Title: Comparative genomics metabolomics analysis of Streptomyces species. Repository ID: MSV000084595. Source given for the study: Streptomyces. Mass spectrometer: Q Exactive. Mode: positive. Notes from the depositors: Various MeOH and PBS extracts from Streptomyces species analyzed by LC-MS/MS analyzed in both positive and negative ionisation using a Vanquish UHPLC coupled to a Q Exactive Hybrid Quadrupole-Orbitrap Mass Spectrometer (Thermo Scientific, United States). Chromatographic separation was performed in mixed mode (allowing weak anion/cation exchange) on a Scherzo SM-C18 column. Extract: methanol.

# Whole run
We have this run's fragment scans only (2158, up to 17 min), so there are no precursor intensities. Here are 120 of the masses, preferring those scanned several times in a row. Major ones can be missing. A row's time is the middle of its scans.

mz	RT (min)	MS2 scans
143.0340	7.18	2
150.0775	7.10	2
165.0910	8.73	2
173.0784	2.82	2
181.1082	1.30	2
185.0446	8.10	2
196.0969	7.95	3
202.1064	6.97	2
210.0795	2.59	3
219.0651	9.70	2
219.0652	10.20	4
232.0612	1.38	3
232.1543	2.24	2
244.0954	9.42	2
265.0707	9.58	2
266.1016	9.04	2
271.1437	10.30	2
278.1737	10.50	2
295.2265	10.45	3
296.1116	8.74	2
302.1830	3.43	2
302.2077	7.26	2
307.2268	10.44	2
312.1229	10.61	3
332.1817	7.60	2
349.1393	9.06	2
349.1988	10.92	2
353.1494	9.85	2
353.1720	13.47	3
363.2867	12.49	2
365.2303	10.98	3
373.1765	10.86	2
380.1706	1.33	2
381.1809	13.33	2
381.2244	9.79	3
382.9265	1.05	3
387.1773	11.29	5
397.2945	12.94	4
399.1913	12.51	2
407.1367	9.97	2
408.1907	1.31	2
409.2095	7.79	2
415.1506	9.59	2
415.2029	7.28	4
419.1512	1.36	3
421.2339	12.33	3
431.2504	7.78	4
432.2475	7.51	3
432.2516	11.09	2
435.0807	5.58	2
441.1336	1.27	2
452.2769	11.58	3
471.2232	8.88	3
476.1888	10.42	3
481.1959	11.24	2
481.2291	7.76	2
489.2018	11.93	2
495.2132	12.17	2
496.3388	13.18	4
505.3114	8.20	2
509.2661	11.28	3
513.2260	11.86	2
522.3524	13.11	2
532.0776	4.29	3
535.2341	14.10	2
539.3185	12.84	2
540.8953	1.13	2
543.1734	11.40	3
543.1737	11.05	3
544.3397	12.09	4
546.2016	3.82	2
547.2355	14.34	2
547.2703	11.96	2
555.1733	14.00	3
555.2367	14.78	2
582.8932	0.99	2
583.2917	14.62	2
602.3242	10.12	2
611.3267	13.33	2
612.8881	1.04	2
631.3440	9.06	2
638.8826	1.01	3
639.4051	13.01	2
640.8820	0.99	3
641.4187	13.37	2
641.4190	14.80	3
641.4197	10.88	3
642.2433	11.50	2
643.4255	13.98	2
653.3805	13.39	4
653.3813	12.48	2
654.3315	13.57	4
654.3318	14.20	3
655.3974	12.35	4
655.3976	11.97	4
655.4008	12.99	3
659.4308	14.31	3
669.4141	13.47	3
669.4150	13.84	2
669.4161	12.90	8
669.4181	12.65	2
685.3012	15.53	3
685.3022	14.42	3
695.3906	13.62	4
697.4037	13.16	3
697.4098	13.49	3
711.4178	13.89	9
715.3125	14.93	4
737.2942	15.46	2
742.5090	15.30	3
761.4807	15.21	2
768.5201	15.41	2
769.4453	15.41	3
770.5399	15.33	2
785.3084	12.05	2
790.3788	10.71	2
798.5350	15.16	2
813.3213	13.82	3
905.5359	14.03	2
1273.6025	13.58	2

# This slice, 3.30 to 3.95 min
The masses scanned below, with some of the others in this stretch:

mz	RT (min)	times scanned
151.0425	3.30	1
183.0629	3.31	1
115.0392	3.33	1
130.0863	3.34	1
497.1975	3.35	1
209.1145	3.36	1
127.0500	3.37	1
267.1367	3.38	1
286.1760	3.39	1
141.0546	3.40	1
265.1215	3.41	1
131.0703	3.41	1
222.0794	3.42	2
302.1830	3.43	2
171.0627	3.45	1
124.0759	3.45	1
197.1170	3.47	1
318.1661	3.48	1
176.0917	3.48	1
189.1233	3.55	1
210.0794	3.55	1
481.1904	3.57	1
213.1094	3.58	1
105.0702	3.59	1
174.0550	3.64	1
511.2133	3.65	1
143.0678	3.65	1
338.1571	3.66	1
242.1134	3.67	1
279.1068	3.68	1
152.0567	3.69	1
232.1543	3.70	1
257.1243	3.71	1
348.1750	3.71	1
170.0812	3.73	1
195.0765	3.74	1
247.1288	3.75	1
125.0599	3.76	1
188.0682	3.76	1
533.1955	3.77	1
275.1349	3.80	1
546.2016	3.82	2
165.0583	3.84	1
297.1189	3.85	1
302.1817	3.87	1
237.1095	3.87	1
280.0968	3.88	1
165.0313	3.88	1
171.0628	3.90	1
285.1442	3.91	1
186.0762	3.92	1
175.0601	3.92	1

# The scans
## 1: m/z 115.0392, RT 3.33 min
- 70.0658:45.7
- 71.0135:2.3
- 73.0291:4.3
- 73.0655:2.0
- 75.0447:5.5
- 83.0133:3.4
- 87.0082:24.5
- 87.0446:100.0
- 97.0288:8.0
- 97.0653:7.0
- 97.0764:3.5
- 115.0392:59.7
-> Mass differences fit CO to 87.0446, C2H4 to 87.0082. By mass alone: 97.0288 C5H5O2+, 87.0446 C4H7O2+, 87.0082 C3H3O3+, 75.0447 C3H7O2+.

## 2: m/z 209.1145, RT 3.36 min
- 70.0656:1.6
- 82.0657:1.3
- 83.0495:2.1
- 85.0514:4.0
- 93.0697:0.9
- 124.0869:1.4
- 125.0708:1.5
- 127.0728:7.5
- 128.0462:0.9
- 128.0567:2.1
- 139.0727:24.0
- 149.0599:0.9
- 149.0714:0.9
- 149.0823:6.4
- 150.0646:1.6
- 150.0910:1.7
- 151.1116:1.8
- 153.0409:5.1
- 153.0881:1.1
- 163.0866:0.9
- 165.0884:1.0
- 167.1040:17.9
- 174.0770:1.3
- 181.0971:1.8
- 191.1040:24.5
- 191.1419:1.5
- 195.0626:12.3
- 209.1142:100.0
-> Best ion formula, uncertain: C8H13N6O+. Estimated probability 0.53.
Peak assignments: 209.1142 C8H13N6O+ (precursor); 191.1040 C8H11N6+; 174.0770 C8H8N5+; 167.1040 C6H11N6+; 149.0823 C7H9N4+; 125.0708 C6H9N2O+; 124.0869 C6H10N3+; 82.0657 C5H8N+; 70.0656 C4H8N+

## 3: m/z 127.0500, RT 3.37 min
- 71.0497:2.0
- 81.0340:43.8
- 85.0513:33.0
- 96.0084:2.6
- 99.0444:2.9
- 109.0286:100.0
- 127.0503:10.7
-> Likely formula C5H6N2O2 ([M+H]+, ion C5H7N2O2+).

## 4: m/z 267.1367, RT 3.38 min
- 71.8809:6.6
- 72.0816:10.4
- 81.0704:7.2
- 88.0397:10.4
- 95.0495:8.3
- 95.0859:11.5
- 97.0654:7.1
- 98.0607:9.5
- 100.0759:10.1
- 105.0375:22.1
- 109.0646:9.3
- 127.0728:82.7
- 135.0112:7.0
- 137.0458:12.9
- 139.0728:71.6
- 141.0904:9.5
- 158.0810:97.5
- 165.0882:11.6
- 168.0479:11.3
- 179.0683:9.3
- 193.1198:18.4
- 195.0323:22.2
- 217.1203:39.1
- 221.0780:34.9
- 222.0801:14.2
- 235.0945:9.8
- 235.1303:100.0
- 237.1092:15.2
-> By mass alone: 109.0646 C7H9O+, 100.0759 C5H10NO+, 97.0654 C6H9O+, 95.0859 C7H11+, 95.0495 C6H7O+, 88.0397 C3H6NO2+, 81.0704 C6H9+.

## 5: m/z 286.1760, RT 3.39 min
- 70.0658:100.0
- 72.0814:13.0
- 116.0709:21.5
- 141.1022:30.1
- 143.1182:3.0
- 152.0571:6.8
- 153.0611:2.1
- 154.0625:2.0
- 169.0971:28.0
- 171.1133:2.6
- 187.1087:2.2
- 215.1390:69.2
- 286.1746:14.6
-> Tentatively Ala-Pro-Val, CC(N)C(=O)N1CCCC1C(=O)NC(C(=O)O)C(C)C or a related isomer (C13H23N3O4, [M+H]+). Estimated probability 0.65. Likely class: Carboxylic acids and derivatives.
Peak assignments: 286.1746 C13H24N3O4+ (precursor); 215.1390 C10H19N2O3+; 169.0971 C8H13N2O2+; 141.1022 C7H13N2O+; 116.0709 C5H10NO2+; 72.0814 C4H10N+; 70.0658 C4H8N+

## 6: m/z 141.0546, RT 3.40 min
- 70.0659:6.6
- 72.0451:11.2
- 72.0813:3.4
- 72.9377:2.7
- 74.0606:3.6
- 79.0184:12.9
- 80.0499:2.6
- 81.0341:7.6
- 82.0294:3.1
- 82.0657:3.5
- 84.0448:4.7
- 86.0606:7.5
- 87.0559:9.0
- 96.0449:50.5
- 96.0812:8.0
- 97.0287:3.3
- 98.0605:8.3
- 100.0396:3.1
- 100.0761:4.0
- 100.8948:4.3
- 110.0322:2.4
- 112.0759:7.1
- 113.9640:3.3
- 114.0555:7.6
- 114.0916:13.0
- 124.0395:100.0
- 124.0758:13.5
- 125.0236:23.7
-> Likely formula C7H8O3 ([M+H]+, ion C7H9O3+). Much of the strong signal is not assigned to this ion.

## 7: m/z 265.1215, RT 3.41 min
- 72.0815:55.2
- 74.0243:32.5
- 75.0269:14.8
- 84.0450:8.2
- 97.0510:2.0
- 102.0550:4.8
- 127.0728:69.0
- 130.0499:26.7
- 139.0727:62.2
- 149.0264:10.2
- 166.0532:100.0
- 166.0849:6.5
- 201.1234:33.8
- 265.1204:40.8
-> Tentatively CC(C)C(N)C(=O)NC(CC[S+](C)[O-])C(=O)O or a related isomer (C10H20N2O4S, [M+H]+). Estimated probability 0.57. Likely class: Carboxylic acids and derivatives. A better scan would help confirm this.
Peak assignments: 265.1204 C10H21N2O4S+ (precursor); 201.1234 C9H17N2O3+; 166.0532 C5H12NO3S+; 149.0264 C5H9O3S+; 139.0727 C3H11N2O4+; 130.0499 C5H8NO3+; 102.0550 C4H8NO2+; 84.0450 C4H6NO+; 74.0243 C2H4NO2+; 72.0815 C4H10N+

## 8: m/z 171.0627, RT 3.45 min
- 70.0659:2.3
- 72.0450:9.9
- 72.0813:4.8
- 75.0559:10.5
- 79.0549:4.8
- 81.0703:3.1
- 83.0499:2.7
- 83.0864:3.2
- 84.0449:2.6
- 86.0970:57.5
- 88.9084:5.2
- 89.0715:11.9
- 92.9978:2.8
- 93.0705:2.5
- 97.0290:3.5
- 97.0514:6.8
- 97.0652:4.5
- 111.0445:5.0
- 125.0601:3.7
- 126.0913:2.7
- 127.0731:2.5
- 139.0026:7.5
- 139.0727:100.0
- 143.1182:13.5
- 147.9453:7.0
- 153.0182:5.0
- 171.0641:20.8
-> By mass alone: 97.0514 C3H5N4+.

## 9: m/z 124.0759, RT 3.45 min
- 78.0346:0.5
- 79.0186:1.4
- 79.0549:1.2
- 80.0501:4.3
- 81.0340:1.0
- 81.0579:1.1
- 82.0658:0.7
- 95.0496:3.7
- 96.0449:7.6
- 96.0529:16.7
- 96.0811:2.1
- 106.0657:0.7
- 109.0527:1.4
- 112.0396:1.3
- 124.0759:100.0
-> Ion formula C7H10NO+; adduct and structure open. Estimated probability 0.99.
Peak assignments: 124.0759 C7H10NO+ (precursor); 106.0657 C7H8N+; 96.0811 C6H10N+; 96.0449 C5H6NO+; 95.0496 C6H7O+; 82.0658 C5H8N+; 81.0340 C5H5O+; 80.0501 C5H6N+; 79.0549 C6H7+; 79.0186 C5H3O+

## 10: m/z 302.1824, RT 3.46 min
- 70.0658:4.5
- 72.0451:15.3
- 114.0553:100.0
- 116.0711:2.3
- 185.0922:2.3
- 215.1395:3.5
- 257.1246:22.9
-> Mass differences fit C2H7N to 257.1246. By mass alone: 114.0553 C5H8NO2+.

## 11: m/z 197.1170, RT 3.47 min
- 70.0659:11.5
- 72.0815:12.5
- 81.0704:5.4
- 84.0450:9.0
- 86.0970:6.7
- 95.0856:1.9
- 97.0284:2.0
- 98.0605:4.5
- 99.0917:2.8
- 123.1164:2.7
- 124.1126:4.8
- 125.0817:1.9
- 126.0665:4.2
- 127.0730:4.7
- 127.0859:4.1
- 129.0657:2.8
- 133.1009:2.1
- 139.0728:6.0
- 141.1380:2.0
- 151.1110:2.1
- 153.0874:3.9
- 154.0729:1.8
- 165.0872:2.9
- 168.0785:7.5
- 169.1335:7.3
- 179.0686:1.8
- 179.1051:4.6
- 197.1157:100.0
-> Mass differences fit CH2O2 to 151.1110, CH2O2 + H2O to 133.1009, C2H2O3 to 123.1164. By mass alone: 129.0657 C5H9N2O2+, 126.0665 C5H8N3O+, 124.1126 C8H14N+, 97.0284 C5H5O2+, 95.0856 C7H11+, 86.0970 C5H12N+, 81.0704 C6H9+. Commonly read as 86.0970 (leucine or isoleucine immonium), though other structures fit.

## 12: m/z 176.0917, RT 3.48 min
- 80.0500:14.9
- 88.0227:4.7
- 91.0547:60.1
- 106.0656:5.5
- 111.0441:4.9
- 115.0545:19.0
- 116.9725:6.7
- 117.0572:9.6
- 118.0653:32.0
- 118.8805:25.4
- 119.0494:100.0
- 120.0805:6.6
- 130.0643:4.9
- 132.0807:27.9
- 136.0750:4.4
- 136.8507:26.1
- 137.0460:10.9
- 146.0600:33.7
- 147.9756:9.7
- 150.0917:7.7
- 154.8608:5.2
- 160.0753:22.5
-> Best ion formula, uncertain: C7H14NO4+. Much of the strong signal is not assigned to this ion.

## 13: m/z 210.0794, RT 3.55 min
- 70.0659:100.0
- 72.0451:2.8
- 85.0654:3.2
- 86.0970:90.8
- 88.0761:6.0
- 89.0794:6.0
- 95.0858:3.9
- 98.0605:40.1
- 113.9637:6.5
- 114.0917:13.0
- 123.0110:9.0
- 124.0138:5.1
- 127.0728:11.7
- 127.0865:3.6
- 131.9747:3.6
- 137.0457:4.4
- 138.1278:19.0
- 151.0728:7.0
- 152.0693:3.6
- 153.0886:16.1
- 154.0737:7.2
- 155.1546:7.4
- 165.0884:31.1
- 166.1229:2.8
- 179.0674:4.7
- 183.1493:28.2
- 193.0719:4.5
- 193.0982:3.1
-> Best ion formula, uncertain: C7H16NO4S+. Estimated probability 0.53.
Peak assignments: 123.0110 C3H7O3S+; 114.0917 C6H12NO+; 98.0605 C5H8NO+; 88.0761 C4H10NO+; 86.0970 C5H12N+; 70.0659 C4H8N+
Ranked candidates for C7H15NO4S [M+H]+: 3[N-Morpholino]propane sulfonic acid, O=S(=O)(O)CCCN1CCOCC1: 18%; other: 82%

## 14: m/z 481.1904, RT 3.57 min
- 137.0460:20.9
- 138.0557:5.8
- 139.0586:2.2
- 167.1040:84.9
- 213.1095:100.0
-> By mass alone: 138.0557 C7H8NO2+, 137.0460 C5H5N4O+.

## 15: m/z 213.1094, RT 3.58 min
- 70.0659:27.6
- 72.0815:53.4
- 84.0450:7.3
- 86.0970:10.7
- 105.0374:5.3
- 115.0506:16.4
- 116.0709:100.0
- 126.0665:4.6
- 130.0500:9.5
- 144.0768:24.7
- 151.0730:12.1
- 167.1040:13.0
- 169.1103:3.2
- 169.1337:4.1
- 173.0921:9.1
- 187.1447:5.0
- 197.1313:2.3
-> Likely formula C7H12N6O2 ([M+H]+, ion C7H13N6O2+). Estimated probability 0.93. Likely class: Carboxylic acids and derivatives. A better scan would help confirm this.
Peak assignments: 167.1040 C6H11N6+; 144.0768 C5H10N3O2+; 126.0665 C5H8N3O+; 115.0506 C4H7N2O2+; 84.0450 C4H6NO+; 72.0815 C4H10N+; 70.0659 C4H8N+
Ranked candidates for C7H12N6O2 [M+H]+: CCC(Nc1nc(N)nc(N)n1)C(=O)O (in silico): 14%; CC(C)(Nc1nc(N)nc(N)n1)C(=O)O (in silico): 3%; other: 83%

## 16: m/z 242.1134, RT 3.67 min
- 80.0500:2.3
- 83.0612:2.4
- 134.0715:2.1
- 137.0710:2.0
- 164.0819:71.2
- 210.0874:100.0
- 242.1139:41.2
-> Likely formula C10H15N3O4 ([M+H]+, ion C10H16N3O4+). Estimated probability 0.99.
Peak assignments: 242.1139 C10H16N3O4+ (precursor); 210.0874 C9H12N3O3+; 164.0819 C8H10N3O+

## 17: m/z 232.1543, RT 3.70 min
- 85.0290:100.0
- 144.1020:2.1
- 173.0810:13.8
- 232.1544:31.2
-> Ion formula C11H22NO4+; adduct and structure open. Estimated probability 1.00.
Peak assignments: 232.1544 C11H22NO4+ (precursor); 173.0810 C8H13O4+; 85.0290 C4H5O2+

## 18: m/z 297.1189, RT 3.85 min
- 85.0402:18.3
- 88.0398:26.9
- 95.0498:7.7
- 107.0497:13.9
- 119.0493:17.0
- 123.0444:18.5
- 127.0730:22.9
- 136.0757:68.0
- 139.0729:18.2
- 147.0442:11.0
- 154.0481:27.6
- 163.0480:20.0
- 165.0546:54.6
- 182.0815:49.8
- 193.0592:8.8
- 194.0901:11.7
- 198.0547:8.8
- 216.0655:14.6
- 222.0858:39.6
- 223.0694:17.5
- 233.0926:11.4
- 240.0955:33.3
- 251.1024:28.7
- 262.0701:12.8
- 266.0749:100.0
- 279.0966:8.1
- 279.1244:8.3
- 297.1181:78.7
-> By mass alone: 136.0757 C8H10NO+, 95.0498 C6H7O+, 88.0398 C3H6NO2+, 85.0402 C3H5N2O+. Commonly read as 136.0757 (tyrosine immonium), though other structures fit.

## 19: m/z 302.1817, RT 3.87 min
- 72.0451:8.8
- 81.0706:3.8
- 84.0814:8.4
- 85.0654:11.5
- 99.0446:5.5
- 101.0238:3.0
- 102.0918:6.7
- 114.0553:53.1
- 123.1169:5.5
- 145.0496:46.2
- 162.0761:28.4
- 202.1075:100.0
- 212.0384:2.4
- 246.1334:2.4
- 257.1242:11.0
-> Likely formula C12H23N5O4 ([M+H]+, ion C12H24N5O4+). Estimated probability 0.89. Likely class: Carboxylic acids and derivatives. A better scan would help confirm this.
Peak assignments: 257.1242 C10H17N4O4+; 202.1075 C9H16NO4+; 162.0761 C6H12NO4+; 145.0496 C6H9O4+; 123.1169 C9H15+; 114.0553 C5H8NO2+; 102.0918 C5H12NO+; 99.0446 C5H7O2+; 85.0654 C5H9O+; 84.0814 C5H10N+; 72.0451 C3H6NO+

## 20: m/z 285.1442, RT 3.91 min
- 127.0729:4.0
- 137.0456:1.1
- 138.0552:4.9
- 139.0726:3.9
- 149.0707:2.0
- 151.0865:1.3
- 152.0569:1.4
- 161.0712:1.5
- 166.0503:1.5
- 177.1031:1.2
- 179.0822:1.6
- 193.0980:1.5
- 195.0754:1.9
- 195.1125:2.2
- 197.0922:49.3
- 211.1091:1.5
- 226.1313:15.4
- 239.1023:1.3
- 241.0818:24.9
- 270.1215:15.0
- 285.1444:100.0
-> Best structure, with high confidence: Palythene, CC=CNC1=C(OC)C(=NCC(=O)O)CC(O)(CO)C1 (C13H20N2O5, [M+H]+). Estimated probability 0.96. Likely class: Carboxylic acids and derivatives.
Peak assignments: 285.1444 C13H21N2O5+ (precursor); 270.1215 C12H18N2O5+•; 241.0818 C10H13N2O5+; 226.1313 C11H18N2O3+•; 197.0922 C9H13N2O3+; 195.1125 C10H15N2O2+; 149.0707 C8H9N2O+; 139.0726 C3H11N2O4+; 138.0552 C7H8NO2+
Ranked candidates for C13H20N2O5 [M+H]+: Palythene, CC=CNC1=C(OC)C(=NCC(=O)O)CC(O)(CO)C1: 96%; other: 4%

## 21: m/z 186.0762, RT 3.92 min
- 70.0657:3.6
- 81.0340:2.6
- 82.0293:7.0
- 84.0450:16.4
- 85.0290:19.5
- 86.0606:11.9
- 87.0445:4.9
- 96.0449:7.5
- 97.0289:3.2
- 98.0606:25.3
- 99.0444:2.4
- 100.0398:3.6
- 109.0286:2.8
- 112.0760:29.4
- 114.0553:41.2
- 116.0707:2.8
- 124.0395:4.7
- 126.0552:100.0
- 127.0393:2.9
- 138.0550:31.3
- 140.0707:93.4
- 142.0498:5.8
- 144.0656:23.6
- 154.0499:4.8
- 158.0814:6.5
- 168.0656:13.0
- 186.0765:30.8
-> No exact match. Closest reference: a known compound, CC(=O)OCC(NC(C)C(=O)O)C(=O)O ([M+H]+ 220.0816), shifted by -34.0055 (-H2O2). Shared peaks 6, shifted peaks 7. That gives C8H11NO4 ([M+H]+). The link is tentative.
Peak assignments: 186.0765 C8H12NO4+ (precursor); 168.0656 C8H10NO3+; 144.0656 C6H10NO3+; 142.0498 C6H8NO3+; 140.0707 C7H10NO2+; 126.0552 C6H8NO2+; 114.0553 C5H8NO2+; 98.0606 C5H8NO+; 97.0289 C5H5O2+; 86.0606 C4H8NO+; 84.0450 C4H6NO+; 70.0657 C4H8N+

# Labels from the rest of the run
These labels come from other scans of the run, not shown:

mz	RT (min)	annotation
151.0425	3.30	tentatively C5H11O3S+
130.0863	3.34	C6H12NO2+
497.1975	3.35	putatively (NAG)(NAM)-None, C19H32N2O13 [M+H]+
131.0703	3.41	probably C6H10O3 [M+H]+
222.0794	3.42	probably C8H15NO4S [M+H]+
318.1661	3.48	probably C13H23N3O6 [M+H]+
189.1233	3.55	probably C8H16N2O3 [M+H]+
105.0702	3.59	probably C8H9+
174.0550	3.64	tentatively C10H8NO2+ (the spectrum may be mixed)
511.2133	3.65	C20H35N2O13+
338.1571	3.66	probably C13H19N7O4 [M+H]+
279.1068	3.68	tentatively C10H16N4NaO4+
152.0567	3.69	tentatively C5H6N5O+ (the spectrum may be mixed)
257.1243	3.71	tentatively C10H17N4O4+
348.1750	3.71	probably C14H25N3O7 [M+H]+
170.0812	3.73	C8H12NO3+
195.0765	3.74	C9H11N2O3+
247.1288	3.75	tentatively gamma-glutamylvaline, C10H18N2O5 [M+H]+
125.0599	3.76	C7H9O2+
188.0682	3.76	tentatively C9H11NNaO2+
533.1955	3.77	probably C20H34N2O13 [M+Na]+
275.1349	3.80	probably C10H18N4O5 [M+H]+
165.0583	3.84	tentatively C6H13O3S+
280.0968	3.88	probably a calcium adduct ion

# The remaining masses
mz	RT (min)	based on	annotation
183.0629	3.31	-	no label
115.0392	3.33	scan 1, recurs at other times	no label (perhaps background, or a peak's tail)
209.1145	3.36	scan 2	tentatively C8H13N6O+
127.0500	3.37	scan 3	probably C5H6N2O2 [M+H]+
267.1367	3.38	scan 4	no label
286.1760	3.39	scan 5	tentatively Ala-Pro-Val or an isomer, C13H23N3O4 [M+H]+
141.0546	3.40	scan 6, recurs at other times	probably C7H8O3 [M+H]+ (the spectrum may be mixed) (perhaps background, or a peak's tail)
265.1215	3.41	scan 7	tentatively CC(C)C(N)C(=O)NC(CC[S+](C)[O-])C(=O)O or an isomer, C10H20N2O4S [M+H]+
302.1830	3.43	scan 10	no label
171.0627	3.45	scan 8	no label
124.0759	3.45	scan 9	C7H10NO+
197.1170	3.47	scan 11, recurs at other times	no label (perhaps background, or a peak's tail)
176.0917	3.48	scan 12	tentatively C7H14NO4+ (the spectrum may be mixed)
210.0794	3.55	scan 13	tentatively C7H16NO4S+
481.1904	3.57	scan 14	no label
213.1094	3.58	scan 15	probably C7H12N6O2 [M+H]+
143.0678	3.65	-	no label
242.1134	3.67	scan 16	probably C10H15N3O4 [M+H]+
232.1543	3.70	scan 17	C11H22NO4+
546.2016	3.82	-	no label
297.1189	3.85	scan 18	no label
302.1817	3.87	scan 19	probably C12H23N5O4 [M+H]+
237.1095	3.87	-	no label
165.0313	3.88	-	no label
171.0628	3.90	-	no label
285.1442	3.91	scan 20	Palythene, C13H20N2O5 [M+H]+
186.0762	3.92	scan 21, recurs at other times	probably C8H11NO4 [M+H]+ (perhaps background, or a peak's tail)
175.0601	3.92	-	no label